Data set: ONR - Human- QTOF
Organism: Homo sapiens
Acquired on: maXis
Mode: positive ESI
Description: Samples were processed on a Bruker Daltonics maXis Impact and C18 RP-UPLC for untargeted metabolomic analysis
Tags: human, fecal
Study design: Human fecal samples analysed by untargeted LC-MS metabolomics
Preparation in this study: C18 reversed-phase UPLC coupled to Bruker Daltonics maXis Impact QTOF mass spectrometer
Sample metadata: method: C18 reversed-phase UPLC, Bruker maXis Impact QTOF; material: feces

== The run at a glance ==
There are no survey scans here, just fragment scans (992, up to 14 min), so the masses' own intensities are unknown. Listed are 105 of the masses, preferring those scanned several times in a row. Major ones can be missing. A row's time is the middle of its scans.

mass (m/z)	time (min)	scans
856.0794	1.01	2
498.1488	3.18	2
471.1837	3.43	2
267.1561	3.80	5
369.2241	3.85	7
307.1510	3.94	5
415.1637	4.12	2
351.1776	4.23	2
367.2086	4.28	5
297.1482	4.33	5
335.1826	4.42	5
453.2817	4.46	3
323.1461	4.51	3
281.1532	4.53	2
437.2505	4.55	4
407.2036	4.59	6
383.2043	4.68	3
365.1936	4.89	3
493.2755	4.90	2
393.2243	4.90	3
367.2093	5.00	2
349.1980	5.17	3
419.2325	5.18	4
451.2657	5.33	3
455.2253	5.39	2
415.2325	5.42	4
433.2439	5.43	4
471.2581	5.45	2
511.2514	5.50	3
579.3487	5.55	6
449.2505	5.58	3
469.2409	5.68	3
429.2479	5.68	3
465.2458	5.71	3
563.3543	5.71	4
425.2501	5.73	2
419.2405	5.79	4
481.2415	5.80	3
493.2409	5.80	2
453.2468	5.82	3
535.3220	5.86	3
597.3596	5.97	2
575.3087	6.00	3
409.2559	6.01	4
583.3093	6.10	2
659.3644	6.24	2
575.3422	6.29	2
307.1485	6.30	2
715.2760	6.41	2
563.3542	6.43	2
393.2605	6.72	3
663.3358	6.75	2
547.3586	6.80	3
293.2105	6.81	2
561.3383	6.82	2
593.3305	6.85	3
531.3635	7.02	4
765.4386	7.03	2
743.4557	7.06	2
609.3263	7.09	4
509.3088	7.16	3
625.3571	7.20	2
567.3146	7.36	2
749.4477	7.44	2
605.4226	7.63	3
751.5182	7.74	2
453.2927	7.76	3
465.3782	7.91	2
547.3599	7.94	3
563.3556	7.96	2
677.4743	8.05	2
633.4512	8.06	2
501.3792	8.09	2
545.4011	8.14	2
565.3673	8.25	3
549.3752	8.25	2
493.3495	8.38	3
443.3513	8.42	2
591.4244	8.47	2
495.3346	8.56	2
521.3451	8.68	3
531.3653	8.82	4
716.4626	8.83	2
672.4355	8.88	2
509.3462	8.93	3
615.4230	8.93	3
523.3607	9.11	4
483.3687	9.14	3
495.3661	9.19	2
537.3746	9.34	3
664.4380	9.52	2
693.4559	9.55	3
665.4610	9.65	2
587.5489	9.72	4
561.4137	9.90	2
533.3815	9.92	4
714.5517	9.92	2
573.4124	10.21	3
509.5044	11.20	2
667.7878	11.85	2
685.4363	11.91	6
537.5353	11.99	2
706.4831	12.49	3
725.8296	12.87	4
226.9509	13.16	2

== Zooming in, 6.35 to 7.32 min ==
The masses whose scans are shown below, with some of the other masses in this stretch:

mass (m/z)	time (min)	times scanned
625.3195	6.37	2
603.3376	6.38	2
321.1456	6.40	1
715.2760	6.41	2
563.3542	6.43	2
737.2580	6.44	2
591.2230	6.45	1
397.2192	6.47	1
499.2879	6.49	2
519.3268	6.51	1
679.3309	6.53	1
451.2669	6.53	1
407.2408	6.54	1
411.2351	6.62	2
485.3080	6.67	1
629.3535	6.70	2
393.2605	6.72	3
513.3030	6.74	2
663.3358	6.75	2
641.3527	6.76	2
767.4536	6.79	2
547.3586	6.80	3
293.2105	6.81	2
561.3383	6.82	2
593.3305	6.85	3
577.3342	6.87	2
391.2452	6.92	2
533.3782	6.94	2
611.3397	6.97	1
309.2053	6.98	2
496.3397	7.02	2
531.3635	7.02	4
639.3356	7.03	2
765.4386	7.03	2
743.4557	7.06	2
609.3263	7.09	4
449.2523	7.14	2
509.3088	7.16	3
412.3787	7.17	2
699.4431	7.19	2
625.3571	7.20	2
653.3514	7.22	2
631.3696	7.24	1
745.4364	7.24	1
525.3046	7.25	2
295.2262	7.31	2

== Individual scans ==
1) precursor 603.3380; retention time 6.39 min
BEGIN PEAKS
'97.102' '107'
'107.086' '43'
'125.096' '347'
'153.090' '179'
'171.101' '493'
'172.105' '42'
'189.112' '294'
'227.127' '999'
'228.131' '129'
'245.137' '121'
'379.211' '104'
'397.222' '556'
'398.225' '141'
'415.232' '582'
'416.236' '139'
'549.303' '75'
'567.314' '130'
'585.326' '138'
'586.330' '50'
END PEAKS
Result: Best ion formula, uncertain: C30H51O12+.
Peak assignments: 585.326: C30H49O11+ (H2O lost); 567.314: C30H47O10+ (2 H2O lost); 549.303: C30H45O9+ (3 H2O lost); 415.232: C21H35O8+; 397.222: C21H33O7+; 379.211: C21H31O6+; 245.137: C12H21O5+; 227.127: C12H19O4+; 189.112: C9H17O4+; 171.101: C9H15O3+; 153.090: C9H13O2+; 125.096: C8H13O+; 107.086: C8H11+; 97.102: C7H13+

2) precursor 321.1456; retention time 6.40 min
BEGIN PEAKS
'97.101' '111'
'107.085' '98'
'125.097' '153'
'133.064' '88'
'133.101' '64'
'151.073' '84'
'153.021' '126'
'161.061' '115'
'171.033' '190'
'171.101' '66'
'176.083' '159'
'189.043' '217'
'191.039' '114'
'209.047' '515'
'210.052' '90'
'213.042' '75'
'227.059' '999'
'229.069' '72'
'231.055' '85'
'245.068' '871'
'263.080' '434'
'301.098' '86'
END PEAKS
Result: By mass alone: 171.101 C9H15O3+, 133.101 C10H13+, 107.085 C8H11+, 97.101 C7H13+.

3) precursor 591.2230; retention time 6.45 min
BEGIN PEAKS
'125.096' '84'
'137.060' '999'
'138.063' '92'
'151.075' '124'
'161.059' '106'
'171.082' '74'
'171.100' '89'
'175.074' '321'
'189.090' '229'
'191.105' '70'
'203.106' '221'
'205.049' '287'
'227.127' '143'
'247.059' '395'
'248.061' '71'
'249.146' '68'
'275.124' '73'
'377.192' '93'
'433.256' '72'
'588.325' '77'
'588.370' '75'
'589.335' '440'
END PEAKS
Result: By mass alone: 137.060 C8H9O2+, 125.096 C8H13O+.

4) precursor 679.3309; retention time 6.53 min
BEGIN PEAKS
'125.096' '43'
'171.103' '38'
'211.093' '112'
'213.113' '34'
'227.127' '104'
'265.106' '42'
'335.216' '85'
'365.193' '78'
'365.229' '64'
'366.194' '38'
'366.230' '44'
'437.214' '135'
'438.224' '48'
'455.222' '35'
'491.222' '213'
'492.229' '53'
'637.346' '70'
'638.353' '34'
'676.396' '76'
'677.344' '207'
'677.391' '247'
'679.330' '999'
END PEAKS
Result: By mass alone: 125.096 C8H13O+.

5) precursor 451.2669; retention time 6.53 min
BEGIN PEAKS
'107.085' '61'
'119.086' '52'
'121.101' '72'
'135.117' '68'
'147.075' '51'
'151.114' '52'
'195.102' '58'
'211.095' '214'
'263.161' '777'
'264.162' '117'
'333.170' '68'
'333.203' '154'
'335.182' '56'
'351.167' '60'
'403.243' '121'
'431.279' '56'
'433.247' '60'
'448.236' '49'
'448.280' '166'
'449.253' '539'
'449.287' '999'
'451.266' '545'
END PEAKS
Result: By mass alone: 135.117 C10H15+, 121.101 C9H13+, 119.086 C9H11+, 107.085 C8H11+.

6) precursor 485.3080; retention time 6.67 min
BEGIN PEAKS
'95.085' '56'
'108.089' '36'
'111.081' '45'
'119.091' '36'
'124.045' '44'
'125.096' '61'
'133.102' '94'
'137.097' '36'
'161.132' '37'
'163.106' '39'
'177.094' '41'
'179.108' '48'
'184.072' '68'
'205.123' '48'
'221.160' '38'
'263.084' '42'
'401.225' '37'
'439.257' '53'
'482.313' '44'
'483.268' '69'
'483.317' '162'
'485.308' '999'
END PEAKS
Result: By mass alone: 161.132 C12H17+, 137.097 C9H13O+, 111.081 C7H11O+.

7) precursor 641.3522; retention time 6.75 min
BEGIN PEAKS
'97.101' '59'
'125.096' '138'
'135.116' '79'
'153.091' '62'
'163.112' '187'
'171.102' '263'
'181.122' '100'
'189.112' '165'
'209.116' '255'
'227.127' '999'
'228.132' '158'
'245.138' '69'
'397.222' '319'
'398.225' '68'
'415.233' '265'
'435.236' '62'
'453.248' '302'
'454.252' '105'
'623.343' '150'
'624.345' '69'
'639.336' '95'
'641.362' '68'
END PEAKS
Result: Mass differences fit H2O to 623.343. By mass alone: 171.102 C9H15O3+, 163.112 C11H15O+, 135.116 C10H15+, 125.096 C8H13O+, 97.101 C7H13+.

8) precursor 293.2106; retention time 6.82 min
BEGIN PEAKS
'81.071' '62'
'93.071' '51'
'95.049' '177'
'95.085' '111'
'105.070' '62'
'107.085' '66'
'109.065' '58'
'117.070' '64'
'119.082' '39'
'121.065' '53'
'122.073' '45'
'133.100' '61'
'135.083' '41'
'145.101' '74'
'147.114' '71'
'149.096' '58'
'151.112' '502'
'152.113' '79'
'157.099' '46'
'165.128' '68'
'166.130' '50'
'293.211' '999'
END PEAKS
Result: The ion is C18H29O3+.
Peak assignments: 293.211: precursor; 165.128: C11H17O+; 151.112: C10H15O+; 149.096: C10H13O+; 145.101: C11H13+; 133.100: C10H13+; 121.065: C8H9O+; 117.070: C9H9+; 109.065: C7H9O+; 107.085: C8H11+; 105.070: C8H9+; 95.085: C7H11+; 95.049: C6H7O+; 93.071: C7H9+; 81.071: C6H9+

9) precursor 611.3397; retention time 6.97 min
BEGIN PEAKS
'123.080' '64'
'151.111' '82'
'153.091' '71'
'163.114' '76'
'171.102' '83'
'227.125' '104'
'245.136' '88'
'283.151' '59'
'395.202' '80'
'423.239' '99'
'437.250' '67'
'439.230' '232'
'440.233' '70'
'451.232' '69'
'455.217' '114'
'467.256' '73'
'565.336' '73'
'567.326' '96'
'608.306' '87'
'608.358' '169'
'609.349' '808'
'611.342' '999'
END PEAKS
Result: By mass alone: 171.102 C9H15O3+, 153.091 C9H13O2+, 123.080 C8H11O+.

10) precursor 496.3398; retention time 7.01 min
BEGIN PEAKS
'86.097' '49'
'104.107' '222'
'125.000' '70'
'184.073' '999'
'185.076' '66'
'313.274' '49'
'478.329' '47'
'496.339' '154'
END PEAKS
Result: [M+H]+ of LPC 16:0, C24H50NO7P (rule-based lipid annotation). The spectrum gives chain length, not branching or attachment site.
Peak assignments: 496.339: precursor; 478.329: C24H49NO6P+ (H2O lost); 313.274: C19H37O3+; 184.073: C5H15NO4P+; 125.000: C2H6O4P+; 104.107: C5H14NO+; 86.097: C5H12N+

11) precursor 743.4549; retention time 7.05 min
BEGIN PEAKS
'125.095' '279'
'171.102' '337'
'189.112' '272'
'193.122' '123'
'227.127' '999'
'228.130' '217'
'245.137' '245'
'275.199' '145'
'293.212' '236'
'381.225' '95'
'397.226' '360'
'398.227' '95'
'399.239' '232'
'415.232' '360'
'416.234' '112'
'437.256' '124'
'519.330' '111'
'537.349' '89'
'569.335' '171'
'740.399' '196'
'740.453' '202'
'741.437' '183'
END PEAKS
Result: By mass alone: 171.102 C9H15O3+.

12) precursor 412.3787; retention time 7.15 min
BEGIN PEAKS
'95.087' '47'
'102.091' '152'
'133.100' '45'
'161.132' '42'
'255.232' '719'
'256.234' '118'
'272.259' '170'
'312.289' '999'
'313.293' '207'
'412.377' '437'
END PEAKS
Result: C25H50NO3+; most likely C25H49NO3 as [M+H]+. No structure assigned. Class: Fatty Acyls.
Structure candidates for C25H49NO3 [M+H]+, most likely first: CCCCCCCCCCCCCC(=O)OCCN1C(C)(C)CC(O)CC1(C)C (in silico) 0.20; other 0.80
Peak assignments: 412.377: precursor; 312.289: C19H38NO2+; 272.259: C16H34NO2+; 255.232: C16H31O2+; 161.132: C12H17+; 102.091: C5H12NO+

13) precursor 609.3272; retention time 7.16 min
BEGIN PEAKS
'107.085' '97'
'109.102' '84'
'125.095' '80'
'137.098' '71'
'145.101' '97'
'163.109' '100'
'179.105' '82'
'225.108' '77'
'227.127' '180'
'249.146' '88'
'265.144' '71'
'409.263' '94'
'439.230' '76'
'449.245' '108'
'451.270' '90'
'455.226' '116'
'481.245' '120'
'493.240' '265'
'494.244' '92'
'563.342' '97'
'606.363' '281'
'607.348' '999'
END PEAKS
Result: By mass alone: 145.101 C11H13+, 109.102 C8H13+.

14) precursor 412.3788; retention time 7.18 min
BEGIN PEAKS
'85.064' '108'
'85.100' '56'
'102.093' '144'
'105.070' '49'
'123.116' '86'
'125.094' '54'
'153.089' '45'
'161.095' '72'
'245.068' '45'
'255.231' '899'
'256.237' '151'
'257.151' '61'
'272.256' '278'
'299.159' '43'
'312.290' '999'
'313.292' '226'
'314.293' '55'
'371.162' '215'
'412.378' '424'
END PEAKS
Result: C25H50NO3+; most likely C25H49NO3 as [M+H]+. No structure assigned. Class: Fatty Acyls. This scan alone may not settle the call.
Structure candidates for C25H49NO3 [M+H]+, most likely first: CCCCCCCCCCCCCC(=O)OCCN1C(C)(C)CC(O)CC1(C)C (in silico) 0.18; other 0.82
Peak assignments: 412.378: precursor; 312.290: C19H38NO2+; 255.231: C16H31O2+; 123.116: C9H15+; 105.070: C8H9+; 85.100: C6H13+

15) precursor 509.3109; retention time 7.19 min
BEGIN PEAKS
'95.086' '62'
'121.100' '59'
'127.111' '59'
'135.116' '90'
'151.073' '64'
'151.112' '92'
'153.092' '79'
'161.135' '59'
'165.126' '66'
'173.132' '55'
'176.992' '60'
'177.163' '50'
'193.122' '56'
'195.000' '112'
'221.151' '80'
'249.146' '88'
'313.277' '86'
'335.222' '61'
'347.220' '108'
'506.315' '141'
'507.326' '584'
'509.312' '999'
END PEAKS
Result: By mass alone: 173.132 C13H17+, 151.112 C10H15O+, 95.086 C7H11+.

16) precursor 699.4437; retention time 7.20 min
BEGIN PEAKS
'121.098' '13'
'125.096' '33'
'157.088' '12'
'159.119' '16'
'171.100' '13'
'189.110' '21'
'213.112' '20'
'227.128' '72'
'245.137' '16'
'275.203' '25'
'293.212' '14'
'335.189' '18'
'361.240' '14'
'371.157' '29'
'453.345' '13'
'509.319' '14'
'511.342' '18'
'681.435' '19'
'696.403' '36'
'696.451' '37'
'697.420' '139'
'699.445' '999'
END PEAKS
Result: Mass differences fit H2O to 681.435.

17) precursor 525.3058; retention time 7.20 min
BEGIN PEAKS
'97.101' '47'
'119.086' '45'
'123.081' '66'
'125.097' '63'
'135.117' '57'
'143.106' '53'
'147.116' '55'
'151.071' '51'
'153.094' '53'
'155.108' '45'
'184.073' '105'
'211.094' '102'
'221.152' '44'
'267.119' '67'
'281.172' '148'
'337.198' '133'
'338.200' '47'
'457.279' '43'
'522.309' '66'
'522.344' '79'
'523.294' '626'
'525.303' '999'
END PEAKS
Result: By mass alone: 135.117 C10H15+, 123.081 C8H11O+, 119.086 C9H11+, 97.101 C7H13+.

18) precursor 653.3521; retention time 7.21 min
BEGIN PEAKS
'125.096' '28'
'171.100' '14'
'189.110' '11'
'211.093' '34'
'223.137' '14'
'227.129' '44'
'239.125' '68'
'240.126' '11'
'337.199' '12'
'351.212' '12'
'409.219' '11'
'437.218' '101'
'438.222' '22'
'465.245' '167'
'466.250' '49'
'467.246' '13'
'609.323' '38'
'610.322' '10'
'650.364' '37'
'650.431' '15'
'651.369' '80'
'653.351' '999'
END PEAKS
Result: Best ion formula, uncertain: C32H54NaO12+.
Peak assignments: 653.351: precursor; 609.323: C30H50NaO11+ (C2H4O lost); 467.246: C19H40NaO11+; 465.245: C23H38NaO8+; 437.218: C23H33O8+; 409.219: C20H34NaO7+; 351.212: C27H27+; 239.125: C11H20NaO4+; 125.096: C8H13O+

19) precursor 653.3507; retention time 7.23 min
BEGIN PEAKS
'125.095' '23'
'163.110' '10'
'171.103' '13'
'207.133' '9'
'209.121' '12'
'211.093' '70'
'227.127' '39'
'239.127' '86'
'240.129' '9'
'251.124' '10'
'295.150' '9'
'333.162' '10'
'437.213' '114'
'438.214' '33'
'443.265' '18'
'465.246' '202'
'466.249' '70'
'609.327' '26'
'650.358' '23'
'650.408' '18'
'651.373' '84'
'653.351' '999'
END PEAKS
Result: Best ion formula, uncertain: C32H54NaO12+.

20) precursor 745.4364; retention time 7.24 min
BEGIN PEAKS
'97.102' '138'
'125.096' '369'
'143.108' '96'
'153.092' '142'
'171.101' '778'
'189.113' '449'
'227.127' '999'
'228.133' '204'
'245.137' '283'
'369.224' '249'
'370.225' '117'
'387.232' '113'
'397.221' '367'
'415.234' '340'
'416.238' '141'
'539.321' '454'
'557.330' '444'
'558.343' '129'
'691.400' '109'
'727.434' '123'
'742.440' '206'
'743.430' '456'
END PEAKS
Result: Best ion formula, uncertain: C38H65O14+.
Peak assignments: 557.330: C29H49O10+; 539.321: C29H47O9+; 415.234: C21H35O8+; 397.221: C21H33O7+; 387.232: C27H31O2+; 245.137: C12H21O5+; 227.127: C12H19O4+; 171.101: C9H15O3+; 153.092: C9H13O2+; 125.096: C8H13O+

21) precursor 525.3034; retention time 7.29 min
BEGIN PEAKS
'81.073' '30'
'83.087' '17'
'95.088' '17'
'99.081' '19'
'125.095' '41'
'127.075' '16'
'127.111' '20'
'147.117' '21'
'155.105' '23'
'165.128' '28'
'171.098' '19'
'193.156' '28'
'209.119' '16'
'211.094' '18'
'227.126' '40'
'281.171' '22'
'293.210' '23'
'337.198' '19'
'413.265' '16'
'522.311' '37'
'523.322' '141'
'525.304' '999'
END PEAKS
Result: Best ion formula, uncertain: C26H46NaO9+.
Peak assignments: 525.304: precursor; 337.198: C17H30NaO5+; 293.210: C16H30NaO3+; 227.126: C10H20NaO4+; 211.094: C9H16NaO4+; 193.156: C11H22NaO+; 171.098: C7H16NaO3+; 165.128: C11H17O+; 155.105: C7H16NaO2+; 147.117: C11H15+; 127.111: C8H15O+; 127.075: C7H11O2+; 125.095: C8H13O+; 99.081: C6H11O+

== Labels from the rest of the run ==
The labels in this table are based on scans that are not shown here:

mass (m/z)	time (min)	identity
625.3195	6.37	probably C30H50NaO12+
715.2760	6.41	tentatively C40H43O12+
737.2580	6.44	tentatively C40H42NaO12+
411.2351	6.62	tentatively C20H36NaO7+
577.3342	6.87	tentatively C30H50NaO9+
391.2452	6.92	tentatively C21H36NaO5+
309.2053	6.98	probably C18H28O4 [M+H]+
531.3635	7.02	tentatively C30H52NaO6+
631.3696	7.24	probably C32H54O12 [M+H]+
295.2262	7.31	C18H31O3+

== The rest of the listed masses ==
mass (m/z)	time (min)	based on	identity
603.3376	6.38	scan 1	tentatively C30H51O12+
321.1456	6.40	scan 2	unknown
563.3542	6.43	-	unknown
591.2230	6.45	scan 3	unknown
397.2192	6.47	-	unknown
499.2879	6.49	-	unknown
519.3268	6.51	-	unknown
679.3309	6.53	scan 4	unknown
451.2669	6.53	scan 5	unknown
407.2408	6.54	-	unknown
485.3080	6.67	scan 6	unknown
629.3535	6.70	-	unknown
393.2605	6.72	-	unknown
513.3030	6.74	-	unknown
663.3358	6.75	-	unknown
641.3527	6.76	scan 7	unknown
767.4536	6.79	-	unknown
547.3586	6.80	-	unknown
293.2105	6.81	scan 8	C18H29O3+
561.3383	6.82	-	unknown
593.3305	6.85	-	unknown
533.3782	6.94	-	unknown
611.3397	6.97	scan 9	unknown
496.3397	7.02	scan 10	LPC 16:0, C24H50NO7P [M+H]+
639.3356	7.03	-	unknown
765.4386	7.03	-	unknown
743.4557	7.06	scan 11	unknown
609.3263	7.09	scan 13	unknown
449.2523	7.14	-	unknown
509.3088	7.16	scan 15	unknown
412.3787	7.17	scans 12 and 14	probably C25H49NO3 [M+H]+
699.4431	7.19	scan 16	unknown
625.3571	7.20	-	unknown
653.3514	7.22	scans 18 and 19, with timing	probably [M+Na]+ of the molecule that gives 631.3696 (C32H54O12)
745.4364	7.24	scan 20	tentatively C38H65O14+
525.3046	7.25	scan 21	tentatively C26H46NaO9+

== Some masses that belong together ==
- At 7.24 min, 2 masses probably come from one molecule, C32H54O12: 631.3696 [M+H]+ and 653.3514 [M+Na]+.